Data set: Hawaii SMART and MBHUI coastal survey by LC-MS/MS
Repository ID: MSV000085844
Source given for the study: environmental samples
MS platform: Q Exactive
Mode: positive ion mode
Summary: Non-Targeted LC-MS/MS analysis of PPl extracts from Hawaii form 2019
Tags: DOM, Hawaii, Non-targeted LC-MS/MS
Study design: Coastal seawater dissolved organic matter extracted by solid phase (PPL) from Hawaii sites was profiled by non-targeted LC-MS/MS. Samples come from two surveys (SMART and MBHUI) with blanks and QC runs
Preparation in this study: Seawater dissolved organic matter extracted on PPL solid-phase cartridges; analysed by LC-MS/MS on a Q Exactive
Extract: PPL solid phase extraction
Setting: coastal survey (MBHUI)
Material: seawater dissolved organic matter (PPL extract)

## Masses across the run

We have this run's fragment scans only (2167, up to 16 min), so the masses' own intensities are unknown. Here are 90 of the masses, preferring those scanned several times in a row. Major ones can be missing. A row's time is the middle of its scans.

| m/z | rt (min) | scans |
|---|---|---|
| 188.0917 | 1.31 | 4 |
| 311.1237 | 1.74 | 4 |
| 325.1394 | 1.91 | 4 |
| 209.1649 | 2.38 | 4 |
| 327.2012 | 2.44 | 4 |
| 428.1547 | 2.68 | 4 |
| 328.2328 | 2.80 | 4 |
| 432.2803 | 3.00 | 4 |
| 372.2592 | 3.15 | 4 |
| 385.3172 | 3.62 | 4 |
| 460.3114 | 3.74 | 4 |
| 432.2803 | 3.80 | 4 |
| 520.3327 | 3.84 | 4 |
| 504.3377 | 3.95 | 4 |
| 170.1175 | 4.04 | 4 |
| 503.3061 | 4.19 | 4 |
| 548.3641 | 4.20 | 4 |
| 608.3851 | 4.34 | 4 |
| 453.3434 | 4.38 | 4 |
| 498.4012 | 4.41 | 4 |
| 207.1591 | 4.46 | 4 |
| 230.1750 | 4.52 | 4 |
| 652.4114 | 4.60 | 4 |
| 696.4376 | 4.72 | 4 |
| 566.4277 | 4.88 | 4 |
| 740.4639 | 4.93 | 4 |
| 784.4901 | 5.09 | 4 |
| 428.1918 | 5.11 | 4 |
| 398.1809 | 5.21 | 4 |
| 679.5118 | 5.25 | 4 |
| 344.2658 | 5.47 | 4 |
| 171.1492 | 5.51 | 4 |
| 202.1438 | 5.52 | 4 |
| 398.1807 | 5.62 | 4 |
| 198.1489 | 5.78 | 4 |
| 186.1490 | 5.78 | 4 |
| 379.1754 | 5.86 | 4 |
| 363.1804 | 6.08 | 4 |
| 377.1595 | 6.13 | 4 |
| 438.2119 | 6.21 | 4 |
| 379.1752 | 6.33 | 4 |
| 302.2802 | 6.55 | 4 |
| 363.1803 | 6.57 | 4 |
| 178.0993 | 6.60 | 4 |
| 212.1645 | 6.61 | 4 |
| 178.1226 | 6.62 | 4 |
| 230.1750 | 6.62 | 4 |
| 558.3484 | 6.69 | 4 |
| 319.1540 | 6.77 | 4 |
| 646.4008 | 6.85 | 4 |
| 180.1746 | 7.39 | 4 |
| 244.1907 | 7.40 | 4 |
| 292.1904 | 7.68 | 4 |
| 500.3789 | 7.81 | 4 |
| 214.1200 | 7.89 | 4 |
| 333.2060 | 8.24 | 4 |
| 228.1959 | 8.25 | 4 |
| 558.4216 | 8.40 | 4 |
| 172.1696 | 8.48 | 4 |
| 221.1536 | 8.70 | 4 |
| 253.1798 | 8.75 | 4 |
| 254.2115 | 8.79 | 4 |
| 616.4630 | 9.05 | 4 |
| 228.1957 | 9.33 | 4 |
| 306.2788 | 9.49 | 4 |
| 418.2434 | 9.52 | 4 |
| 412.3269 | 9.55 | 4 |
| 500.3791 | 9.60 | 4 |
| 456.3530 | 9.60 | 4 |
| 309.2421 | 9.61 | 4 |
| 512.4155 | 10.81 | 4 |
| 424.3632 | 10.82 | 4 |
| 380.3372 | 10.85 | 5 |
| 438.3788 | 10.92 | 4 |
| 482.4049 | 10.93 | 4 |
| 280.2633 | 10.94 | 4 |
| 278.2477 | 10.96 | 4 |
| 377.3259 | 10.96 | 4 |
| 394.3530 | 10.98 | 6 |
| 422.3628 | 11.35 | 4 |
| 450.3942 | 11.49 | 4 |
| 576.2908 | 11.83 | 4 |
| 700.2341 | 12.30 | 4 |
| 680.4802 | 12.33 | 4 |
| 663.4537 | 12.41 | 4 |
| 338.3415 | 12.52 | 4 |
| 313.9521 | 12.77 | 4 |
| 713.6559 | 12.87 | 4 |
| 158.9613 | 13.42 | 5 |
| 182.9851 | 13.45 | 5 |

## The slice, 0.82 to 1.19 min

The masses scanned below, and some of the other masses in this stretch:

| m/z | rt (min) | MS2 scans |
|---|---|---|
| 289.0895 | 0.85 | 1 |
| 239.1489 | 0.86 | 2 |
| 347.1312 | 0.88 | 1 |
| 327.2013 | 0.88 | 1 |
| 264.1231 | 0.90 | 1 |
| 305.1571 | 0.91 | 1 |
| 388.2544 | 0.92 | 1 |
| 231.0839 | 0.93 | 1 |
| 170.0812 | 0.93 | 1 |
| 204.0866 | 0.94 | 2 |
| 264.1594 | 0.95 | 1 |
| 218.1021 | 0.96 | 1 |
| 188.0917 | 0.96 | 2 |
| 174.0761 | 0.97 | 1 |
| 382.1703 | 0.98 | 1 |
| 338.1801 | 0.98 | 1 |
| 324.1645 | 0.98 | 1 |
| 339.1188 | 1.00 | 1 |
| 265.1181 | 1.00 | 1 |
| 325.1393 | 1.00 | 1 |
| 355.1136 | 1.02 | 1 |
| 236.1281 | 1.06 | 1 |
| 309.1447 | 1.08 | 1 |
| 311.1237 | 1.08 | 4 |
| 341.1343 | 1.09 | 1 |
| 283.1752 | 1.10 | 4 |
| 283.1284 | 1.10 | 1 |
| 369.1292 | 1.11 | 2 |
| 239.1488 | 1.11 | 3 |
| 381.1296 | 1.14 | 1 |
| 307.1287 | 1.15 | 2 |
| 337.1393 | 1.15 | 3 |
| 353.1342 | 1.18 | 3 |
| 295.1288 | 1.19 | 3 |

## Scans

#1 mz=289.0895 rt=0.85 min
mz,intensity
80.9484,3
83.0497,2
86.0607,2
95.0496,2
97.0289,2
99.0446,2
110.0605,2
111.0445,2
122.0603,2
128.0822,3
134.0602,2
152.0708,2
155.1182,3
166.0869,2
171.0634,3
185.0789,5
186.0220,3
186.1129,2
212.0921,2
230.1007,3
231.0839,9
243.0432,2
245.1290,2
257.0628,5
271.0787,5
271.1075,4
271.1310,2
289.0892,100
Tentative composition C10H18NaO8+.

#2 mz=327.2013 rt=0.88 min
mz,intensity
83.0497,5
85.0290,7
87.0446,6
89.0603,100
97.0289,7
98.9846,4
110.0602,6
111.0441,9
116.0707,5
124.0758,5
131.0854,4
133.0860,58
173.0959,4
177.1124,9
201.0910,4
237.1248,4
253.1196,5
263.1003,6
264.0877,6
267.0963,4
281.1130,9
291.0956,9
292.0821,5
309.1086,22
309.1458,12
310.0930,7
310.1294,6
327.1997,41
C14H30O8, seen as [M+H]+; assigned to heptaethylene glycol, OCCOCCOCCOCCOCCOCCOCCO. A better scan would help confirm this. Estimated probability 0.92.
Structure candidates for C14H30O8 [M+H]+, most likely first:
  92% heptaethylene glycol, OCCOCCOCCOCCOCCOCCOCCO
  8% other
Peak formulas, by exact mass:
  327.1997 C14H31O8+ (precursor)
  177.1124 C8H17O4+
  133.0860 C6H13O3+
  111.0441 C6H7O2+
  97.0289 C5H5O2+
  89.0603 C4H9O2+
  87.0446 C4H7O2+
  85.0290 C4H5O2+
  83.0497 C5H7O+

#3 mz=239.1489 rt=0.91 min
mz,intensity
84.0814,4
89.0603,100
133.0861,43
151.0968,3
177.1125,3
Likely pentaethylene glycol, OCCOCCOCCOCCOCCO (C10H22O6, [M+H]+). Estimated probability 0.84. Likely class: Organooxygen compounds.
Structure candidates for C10H22O6 [M+H]+, most likely first:
  84% pentaethylene glycol, OCCOCCOCCOCCOCCO
  16% other
Peak formulas, by exact mass:
  133.0861 C6H13O3+
  89.0603 C4H9O2+

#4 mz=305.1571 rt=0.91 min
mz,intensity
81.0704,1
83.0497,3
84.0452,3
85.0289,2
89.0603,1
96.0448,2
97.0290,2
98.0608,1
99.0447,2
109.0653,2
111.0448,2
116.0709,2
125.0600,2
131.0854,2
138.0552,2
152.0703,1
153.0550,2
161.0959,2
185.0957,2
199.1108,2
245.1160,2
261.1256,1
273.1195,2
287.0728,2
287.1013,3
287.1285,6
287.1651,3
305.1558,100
Small ions: 138.0552 C7H8NO2+, 131.0854 C10H11+, 125.0600 C7H9O2+, 116.0709 C5H10NO2+, 111.0448 C6H7O2+, 109.0653 C7H9O+, 99.0447 C5H7O2+, 98.0608 C5H8NO+, 97.0290 C5H5O2+, 96.0448 C5H6NO+, 89.0603 C4H9O2+, 85.0289 C4H5O2+, 84.0452 C4H6NO+, 83.0497 C5H7O+, 81.0704 C6H9+. Often a marker: 89.0603 (polyethylene glycol unit), 84.0452 (glutamate or glutamine fragment); isomers are possible.

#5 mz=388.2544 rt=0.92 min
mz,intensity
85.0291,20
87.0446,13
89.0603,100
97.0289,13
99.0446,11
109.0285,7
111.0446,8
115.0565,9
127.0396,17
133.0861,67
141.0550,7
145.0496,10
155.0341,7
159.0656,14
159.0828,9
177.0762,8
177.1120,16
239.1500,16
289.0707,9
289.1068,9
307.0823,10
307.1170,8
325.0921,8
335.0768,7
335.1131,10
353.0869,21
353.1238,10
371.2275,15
Likely Octaethylene glycol, OCCOCCOCCOCCOCCOCCOCCOCCO (C16H34O9, [M+NH4]+). Estimated probability 0.83.
Structure candidates for C16H34O9 [M+NH4]+, most likely first:
  83% Octaethylene glycol, OCCOCCOCCOCCOCCOCCOCCOCCO
  17% other
Peak formulas, by exact mass:
  371.2275 C16H35O9+ loss of NH3
  239.1500 C10H23O6+
  177.1120 C8H17O4+
  177.0762 C7H13O5+
  159.0656 C7H11O4+
  155.0341 C7H7O4+
  145.0496 C6H9O4+
  141.0550 C7H9O3+
  133.0861 C6H13O3+
  127.0396 C6H7O3+
  111.0446 C6H7O2+
  109.0285 C6H5O2+
  99.0446 C5H7O2+
  97.0289 C5H5O2+
  89.0603 C4H9O2+
  87.0446 C4H7O2+
  85.0291 C4H5O2+

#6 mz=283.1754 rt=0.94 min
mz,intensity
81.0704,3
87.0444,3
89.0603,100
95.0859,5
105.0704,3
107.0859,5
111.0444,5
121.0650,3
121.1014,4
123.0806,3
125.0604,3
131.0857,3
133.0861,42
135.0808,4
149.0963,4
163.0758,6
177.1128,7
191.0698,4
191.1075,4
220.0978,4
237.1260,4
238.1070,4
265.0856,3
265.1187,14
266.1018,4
Likely Hexaethylene glycol, OCCOCCOCCOCCOCCOCCO (C12H26O7, [M+H]+). Estimated probability 0.79.
Structure candidates for C12H26O7 [M+H]+, most likely first:
  79% Hexaethylene glycol, OCCOCCOCCOCCOCCOCCO
  21% other
Peak formulas, by exact mass:
  177.1128 C8H17O4+
  149.0963 C10H13O+
  133.0861 C6H13O3+
  111.0444 C6H7O2+
  107.0859 C8H11+
  95.0859 C7H11+
  89.0603 C4H9O2+

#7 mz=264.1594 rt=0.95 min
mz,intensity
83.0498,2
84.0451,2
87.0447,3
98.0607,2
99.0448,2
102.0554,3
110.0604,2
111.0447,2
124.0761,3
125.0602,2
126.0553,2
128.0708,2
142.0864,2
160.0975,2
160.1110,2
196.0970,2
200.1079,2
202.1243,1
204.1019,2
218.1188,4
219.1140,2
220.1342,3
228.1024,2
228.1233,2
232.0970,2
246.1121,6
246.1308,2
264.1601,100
Likely formula C15H21NO3 ([M+H]+, ion C15H22NO3+). Estimated probability 0.79.
Peak formulas, by exact mass:
  264.1601 C15H22NO3+ (precursor)
  220.1342 C13H18NO2+ loss of C2H4O
  218.1188 C13H16NO2+ loss of C2H6O
  204.1019 C12H14NO2+ loss of C3H8O
  202.1243 C13H16NO+ loss of C2H6O2
  200.1079 C13H14NO+
  196.0970 C10H14NO3+ loss of C5H8
  160.0975 C7H14NO3+
  142.0864 C7H12NO2+
  128.0708 C6H10NO2+
  126.0553 C6H8NO2+
  125.0602 C7H9O2+
  124.0761 C7H10NO+
  111.0447 C6H7O2+
  110.0604 C6H8NO+
  102.0554 C4H8NO2+
  99.0448 C5H7O2+
  98.0607 C5H8NO+
  87.0447 C4H7O2+
  84.0451 C4H6NO+
  83.0498 C5H7O+

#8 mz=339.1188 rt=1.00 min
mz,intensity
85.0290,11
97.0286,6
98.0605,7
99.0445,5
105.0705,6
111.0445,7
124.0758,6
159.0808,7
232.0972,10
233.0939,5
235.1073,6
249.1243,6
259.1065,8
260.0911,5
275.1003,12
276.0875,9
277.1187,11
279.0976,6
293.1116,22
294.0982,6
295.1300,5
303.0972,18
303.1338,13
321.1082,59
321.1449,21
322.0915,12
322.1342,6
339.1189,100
Likely formula C15H18N2O7 ([M+H]+, ion C15H19N2O7+). Estimated probability 0.85.
Peak formulas, by exact mass:
  339.1189 C15H19N2O7+ (precursor)
  321.1082 C15H17N2O6+ loss of H2O
  295.1300 C14H19N2O5+ loss of CO2
  294.0982 C14H16NO6+ loss of CH3NO
  279.0976 C13H15N2O5+ loss of C2H4O2
  277.1187 C14H17N2O4+ loss of CH2O3
  276.0875 C14H14NO5+ loss of CH5NO2
  275.1003 C11H17NO7+•
  259.1065 C11H17NO6+•
  249.1243 C13H17N2O3+ loss of C2H2O4
  232.0972 C13H14NO3+
  159.0808 C11H11O+
  124.0758 C7H10NO+
  111.0445 C6H7O2+
  105.0705 C8H9+
  99.0445 C5H7O2+
  98.0605 C5H8NO+
  97.0286 C5H5O2+
  85.0290 C4H5O2+

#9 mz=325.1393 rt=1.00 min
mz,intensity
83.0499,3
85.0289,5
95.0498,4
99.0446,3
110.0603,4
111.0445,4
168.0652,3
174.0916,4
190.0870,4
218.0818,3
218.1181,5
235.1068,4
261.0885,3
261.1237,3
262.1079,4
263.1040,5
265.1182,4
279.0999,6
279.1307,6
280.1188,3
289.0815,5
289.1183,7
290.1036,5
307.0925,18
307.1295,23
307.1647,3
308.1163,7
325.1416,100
Likely formula C15H20N2O6 ([M+H]+, ion C15H21N2O6+). Estimated probability 0.74.
Peak formulas, by exact mass:
  325.1416 C15H21N2O6+ (precursor)
  307.1295 C15H19N2O5+ loss of H2O
  290.1036 C15H16NO5+ loss of H2O + NH3
  289.1183 C15H17N2O4+ loss of 2 H2O
  280.1188 C14H18NO5+ loss of CH3NO
  265.1182 C13H17N2O4+ loss of C2H4O2
  263.1040 C13H15N2O4+ loss of C2H6O2
  262.1079 C14H16NO4+ loss of CH5NO2
  261.1237 C14H17N2O3+ loss of CH2O2 + H2O
  261.0885 C13H13N2O4+
  218.1181 C13H16NO2+
  218.0818 C12H12NO3+
  190.0870 C11H12NO2+
  174.0916 C11H12NO+
  168.0652 C8H10NO3+
  111.0445 C6H7O2+
  110.0603 C6H8NO+
  99.0446 C5H7O2+
  95.0498 C6H7O+
  85.0289 C4H5O2+
  83.0499 C5H7O+

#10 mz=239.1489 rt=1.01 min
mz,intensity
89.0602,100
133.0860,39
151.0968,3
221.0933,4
Likely pentaethylene glycol, OCCOCCOCCOCCOCCO (C10H22O6, [M+H]+). Estimated probability 0.83. Likely class: Organooxygen compounds.
Structure candidates for C10H22O6 [M+H]+, most likely first:
  83% pentaethylene glycol, OCCOCCOCCOCCOCCO
  17% other
Peak formulas, by exact mass:
  133.0860 C6H13O3+
  89.0602 C4H9O2+

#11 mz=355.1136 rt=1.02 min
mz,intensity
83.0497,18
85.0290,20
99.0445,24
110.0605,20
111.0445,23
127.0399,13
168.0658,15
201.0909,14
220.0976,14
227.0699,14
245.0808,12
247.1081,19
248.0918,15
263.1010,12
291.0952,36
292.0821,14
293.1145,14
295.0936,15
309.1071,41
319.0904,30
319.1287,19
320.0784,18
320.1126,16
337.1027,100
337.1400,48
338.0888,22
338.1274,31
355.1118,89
Tentative composition C15H19N2O8+. Estimated probability 0.75.
Peak formulas, by exact mass:
  355.1118 C15H19N2O8+ (precursor)
  338.0888 C15H16NO8+ loss of NH3
  320.0784 C15H14NO7+ loss of H2O + NH3
  295.0936 C13H15N2O6+ loss of C2H4O2
  293.1145 C14H17N2O5+ loss of CH2O3
  292.0821 C14H14NO6+ loss of CH5NO2
  291.0952 C11H17NO8+•
  248.0918 C13H14NO4+
  247.1081 C13H15N2O3+
  245.0808 C14H13O4+
  220.0976 C12H14NO3+
  201.0909 C13H13O2+
  168.0658 C8H10NO3+
  127.0399 C6H7O3+
  111.0445 C6H7O2+
  110.0605 C6H8NO+
  99.0445 C5H7O2+
  85.0290 C4H5O2+
  83.0497 C5H7O+

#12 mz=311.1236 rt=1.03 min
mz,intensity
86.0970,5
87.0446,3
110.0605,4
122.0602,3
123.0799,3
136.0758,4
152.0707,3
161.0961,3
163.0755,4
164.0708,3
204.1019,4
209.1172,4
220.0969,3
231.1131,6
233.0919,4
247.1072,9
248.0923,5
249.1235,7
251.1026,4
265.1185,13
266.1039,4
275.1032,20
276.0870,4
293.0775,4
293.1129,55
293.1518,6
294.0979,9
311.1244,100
Likely formula C14H18N2O6 ([M+H]+, ion C14H19N2O6+).

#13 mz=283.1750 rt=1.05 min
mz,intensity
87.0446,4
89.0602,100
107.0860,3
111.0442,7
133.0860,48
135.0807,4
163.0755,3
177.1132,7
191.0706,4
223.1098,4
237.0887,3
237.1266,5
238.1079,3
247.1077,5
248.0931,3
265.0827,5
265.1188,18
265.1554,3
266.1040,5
Likely Hexaethylene glycol, OCCOCCOCCOCCOCCOCCO (C12H26O7, [M+H]+). Estimated probability 0.80. Likely class: Organooxygen compounds.
Structure candidates for C12H26O7 [M+H]+, most likely first:
  80% Hexaethylene glycol, OCCOCCOCCOCCOCCOCCO
  20% other
Peak formulas, by exact mass:
  177.1132 C8H17O4+
  133.0860 C6H13O3+
  111.0442 C6H7O2+
  89.0602 C4H9O2+

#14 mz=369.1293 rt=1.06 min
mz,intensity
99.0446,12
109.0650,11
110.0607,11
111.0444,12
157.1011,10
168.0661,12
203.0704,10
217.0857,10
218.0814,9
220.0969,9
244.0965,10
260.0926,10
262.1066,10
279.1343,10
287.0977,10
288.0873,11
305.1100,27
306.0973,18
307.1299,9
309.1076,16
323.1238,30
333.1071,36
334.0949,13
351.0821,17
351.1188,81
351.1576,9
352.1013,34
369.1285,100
Losses from the precursor: CH2O2 to 323.1238. Small ions: 168.0661 C8H10NO3+, 111.0444 C6H7O2+, 110.0607 C6H8NO+, 109.0650 C7H9O+, 99.0446 C5H7O2+.

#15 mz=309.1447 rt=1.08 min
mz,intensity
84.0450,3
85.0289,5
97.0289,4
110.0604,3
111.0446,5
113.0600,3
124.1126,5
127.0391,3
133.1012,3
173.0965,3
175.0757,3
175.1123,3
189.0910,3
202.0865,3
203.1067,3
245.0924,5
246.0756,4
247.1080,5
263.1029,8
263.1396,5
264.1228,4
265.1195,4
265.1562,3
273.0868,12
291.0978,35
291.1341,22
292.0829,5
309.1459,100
Tentative composition C15H21N2O5+. Estimated probability 0.59.
Peak formulas, by exact mass:
  309.1459 C15H21N2O5+ (precursor)
  291.1341 C15H19N2O4+ loss of H2O
  265.1562 C14H21N2O3+ loss of CO2
  265.1195 C13H17N2O4+ loss of C2H4O
  263.1396 C14H19N2O3+ loss of CH2O2
  263.1029 C13H15N2O4+ loss of C2H6O
  247.1080 C13H15N2O3+ loss of C2H6O2
  245.0924 C13H13N2O3+
  203.1067 C13H15O2+
  202.0865 C12H12NO2+
  189.0910 C12H13O2+
  175.1123 C12H15O+
  175.0757 C11H11O2+
  173.0965 C12H13O+
  133.1012 C10H13+
  127.0391 C6H7O3+
  124.1126 C8H14N+
  113.0600 C6H9O2+
  111.0446 C6H7O2+
  110.0604 C6H8NO+
  97.0289 C5H5O2+
  85.0289 C4H5O2+
  84.0450 C4H6NO+

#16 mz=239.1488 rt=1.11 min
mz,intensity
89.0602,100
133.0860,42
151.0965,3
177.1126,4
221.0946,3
Likely pentaethylene glycol, OCCOCCOCCOCCOCCO (C10H22O6, [M+H]+). Estimated probability 0.84.
Structure candidates for C10H22O6 [M+H]+, most likely first:
  84% pentaethylene glycol, OCCOCCOCCOCCOCCO
  16% other
Peak formulas, by exact mass:
  177.1126 C8H17O4+ loss of C2H6O2
  133.0860 C6H13O3+
  89.0602 C4H9O2+

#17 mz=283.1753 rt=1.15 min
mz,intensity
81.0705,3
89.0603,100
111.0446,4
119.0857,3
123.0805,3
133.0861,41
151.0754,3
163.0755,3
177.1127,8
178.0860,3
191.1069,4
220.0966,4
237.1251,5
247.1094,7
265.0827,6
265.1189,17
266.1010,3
Likely Hexaethylene glycol, OCCOCCOCCOCCOCCOCCO (C12H26O7, [M+H]+). Estimated probability 0.79.
Structure candidates for C12H26O7 [M+H]+, most likely first:
  79% Hexaethylene glycol, OCCOCCOCCOCCOCCOCCO
  21% other
Peak formulas, by exact mass:
  177.1127 C8H17O4+
  133.0861 C6H13O3+
  89.0603 C4H9O2+

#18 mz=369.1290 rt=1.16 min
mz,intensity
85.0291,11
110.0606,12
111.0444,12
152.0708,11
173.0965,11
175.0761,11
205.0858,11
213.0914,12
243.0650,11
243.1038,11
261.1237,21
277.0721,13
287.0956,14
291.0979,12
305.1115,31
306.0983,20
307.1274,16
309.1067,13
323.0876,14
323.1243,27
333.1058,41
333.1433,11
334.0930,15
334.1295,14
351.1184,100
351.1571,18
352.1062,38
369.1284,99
Losses from the precursor: H2O + NH3 to 334.0930, CH2O2 to 323.1243, C2H6O to 323.0876. Small ions: 152.0708 C8H10NO2+, 111.0444 C6H7O2+, 110.0606 C6H8NO+, 85.0291 C4H5O2+.

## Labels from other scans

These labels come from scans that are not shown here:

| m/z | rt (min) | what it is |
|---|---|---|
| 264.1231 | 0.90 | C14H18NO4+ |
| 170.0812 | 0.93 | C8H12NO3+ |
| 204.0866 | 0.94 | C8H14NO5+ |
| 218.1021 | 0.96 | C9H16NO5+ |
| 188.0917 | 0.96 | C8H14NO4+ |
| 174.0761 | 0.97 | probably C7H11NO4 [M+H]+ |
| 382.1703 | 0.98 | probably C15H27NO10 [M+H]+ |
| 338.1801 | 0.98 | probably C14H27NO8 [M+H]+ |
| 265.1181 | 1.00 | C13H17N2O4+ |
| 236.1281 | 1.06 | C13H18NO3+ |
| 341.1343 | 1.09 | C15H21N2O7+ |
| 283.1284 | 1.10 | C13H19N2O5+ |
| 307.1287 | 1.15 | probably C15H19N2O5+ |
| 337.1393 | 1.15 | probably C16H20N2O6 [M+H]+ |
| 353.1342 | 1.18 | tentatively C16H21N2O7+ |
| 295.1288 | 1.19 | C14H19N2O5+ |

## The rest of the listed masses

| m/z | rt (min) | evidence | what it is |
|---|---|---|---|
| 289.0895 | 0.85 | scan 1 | tentatively C10H18NaO8+ |
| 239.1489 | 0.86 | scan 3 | likely pentaethylene glycol, C10H22O6 [M+H]+, usually a lab contaminant |
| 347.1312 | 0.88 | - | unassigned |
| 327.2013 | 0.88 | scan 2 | likely heptaethylene glycol, C14H30O8 [M+H]+, usually a lab contaminant |
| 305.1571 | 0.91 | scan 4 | unassigned |
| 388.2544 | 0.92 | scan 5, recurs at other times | likely Octaethylene glycol, C16H34O9 [M+NH4]+, usually a lab contaminant (perhaps background, or a peak's tail) |
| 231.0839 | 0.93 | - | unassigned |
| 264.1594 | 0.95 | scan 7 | probably C15H21NO3 [M+H]+ |
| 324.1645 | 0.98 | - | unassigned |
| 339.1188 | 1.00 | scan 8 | probably C15H18N2O7 [M+H]+ |
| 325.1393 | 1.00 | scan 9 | probably C15H20N2O6 [M+H]+ |
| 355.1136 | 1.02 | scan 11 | tentatively C15H19N2O8+ |
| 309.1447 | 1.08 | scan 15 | tentatively C15H21N2O5+ |
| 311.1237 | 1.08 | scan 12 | probably C14H18N2O6 [M+H]+ |
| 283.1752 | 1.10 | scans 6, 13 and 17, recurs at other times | likely Hexaethylene glycol, C12H26O7 [M+H]+, usually a lab contaminant (perhaps background, or a peak's tail) |
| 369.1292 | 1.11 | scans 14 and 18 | unassigned |
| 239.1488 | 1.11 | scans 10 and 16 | likely pentaethylene glycol, C10H22O6 [M+H]+, usually a lab contaminant |
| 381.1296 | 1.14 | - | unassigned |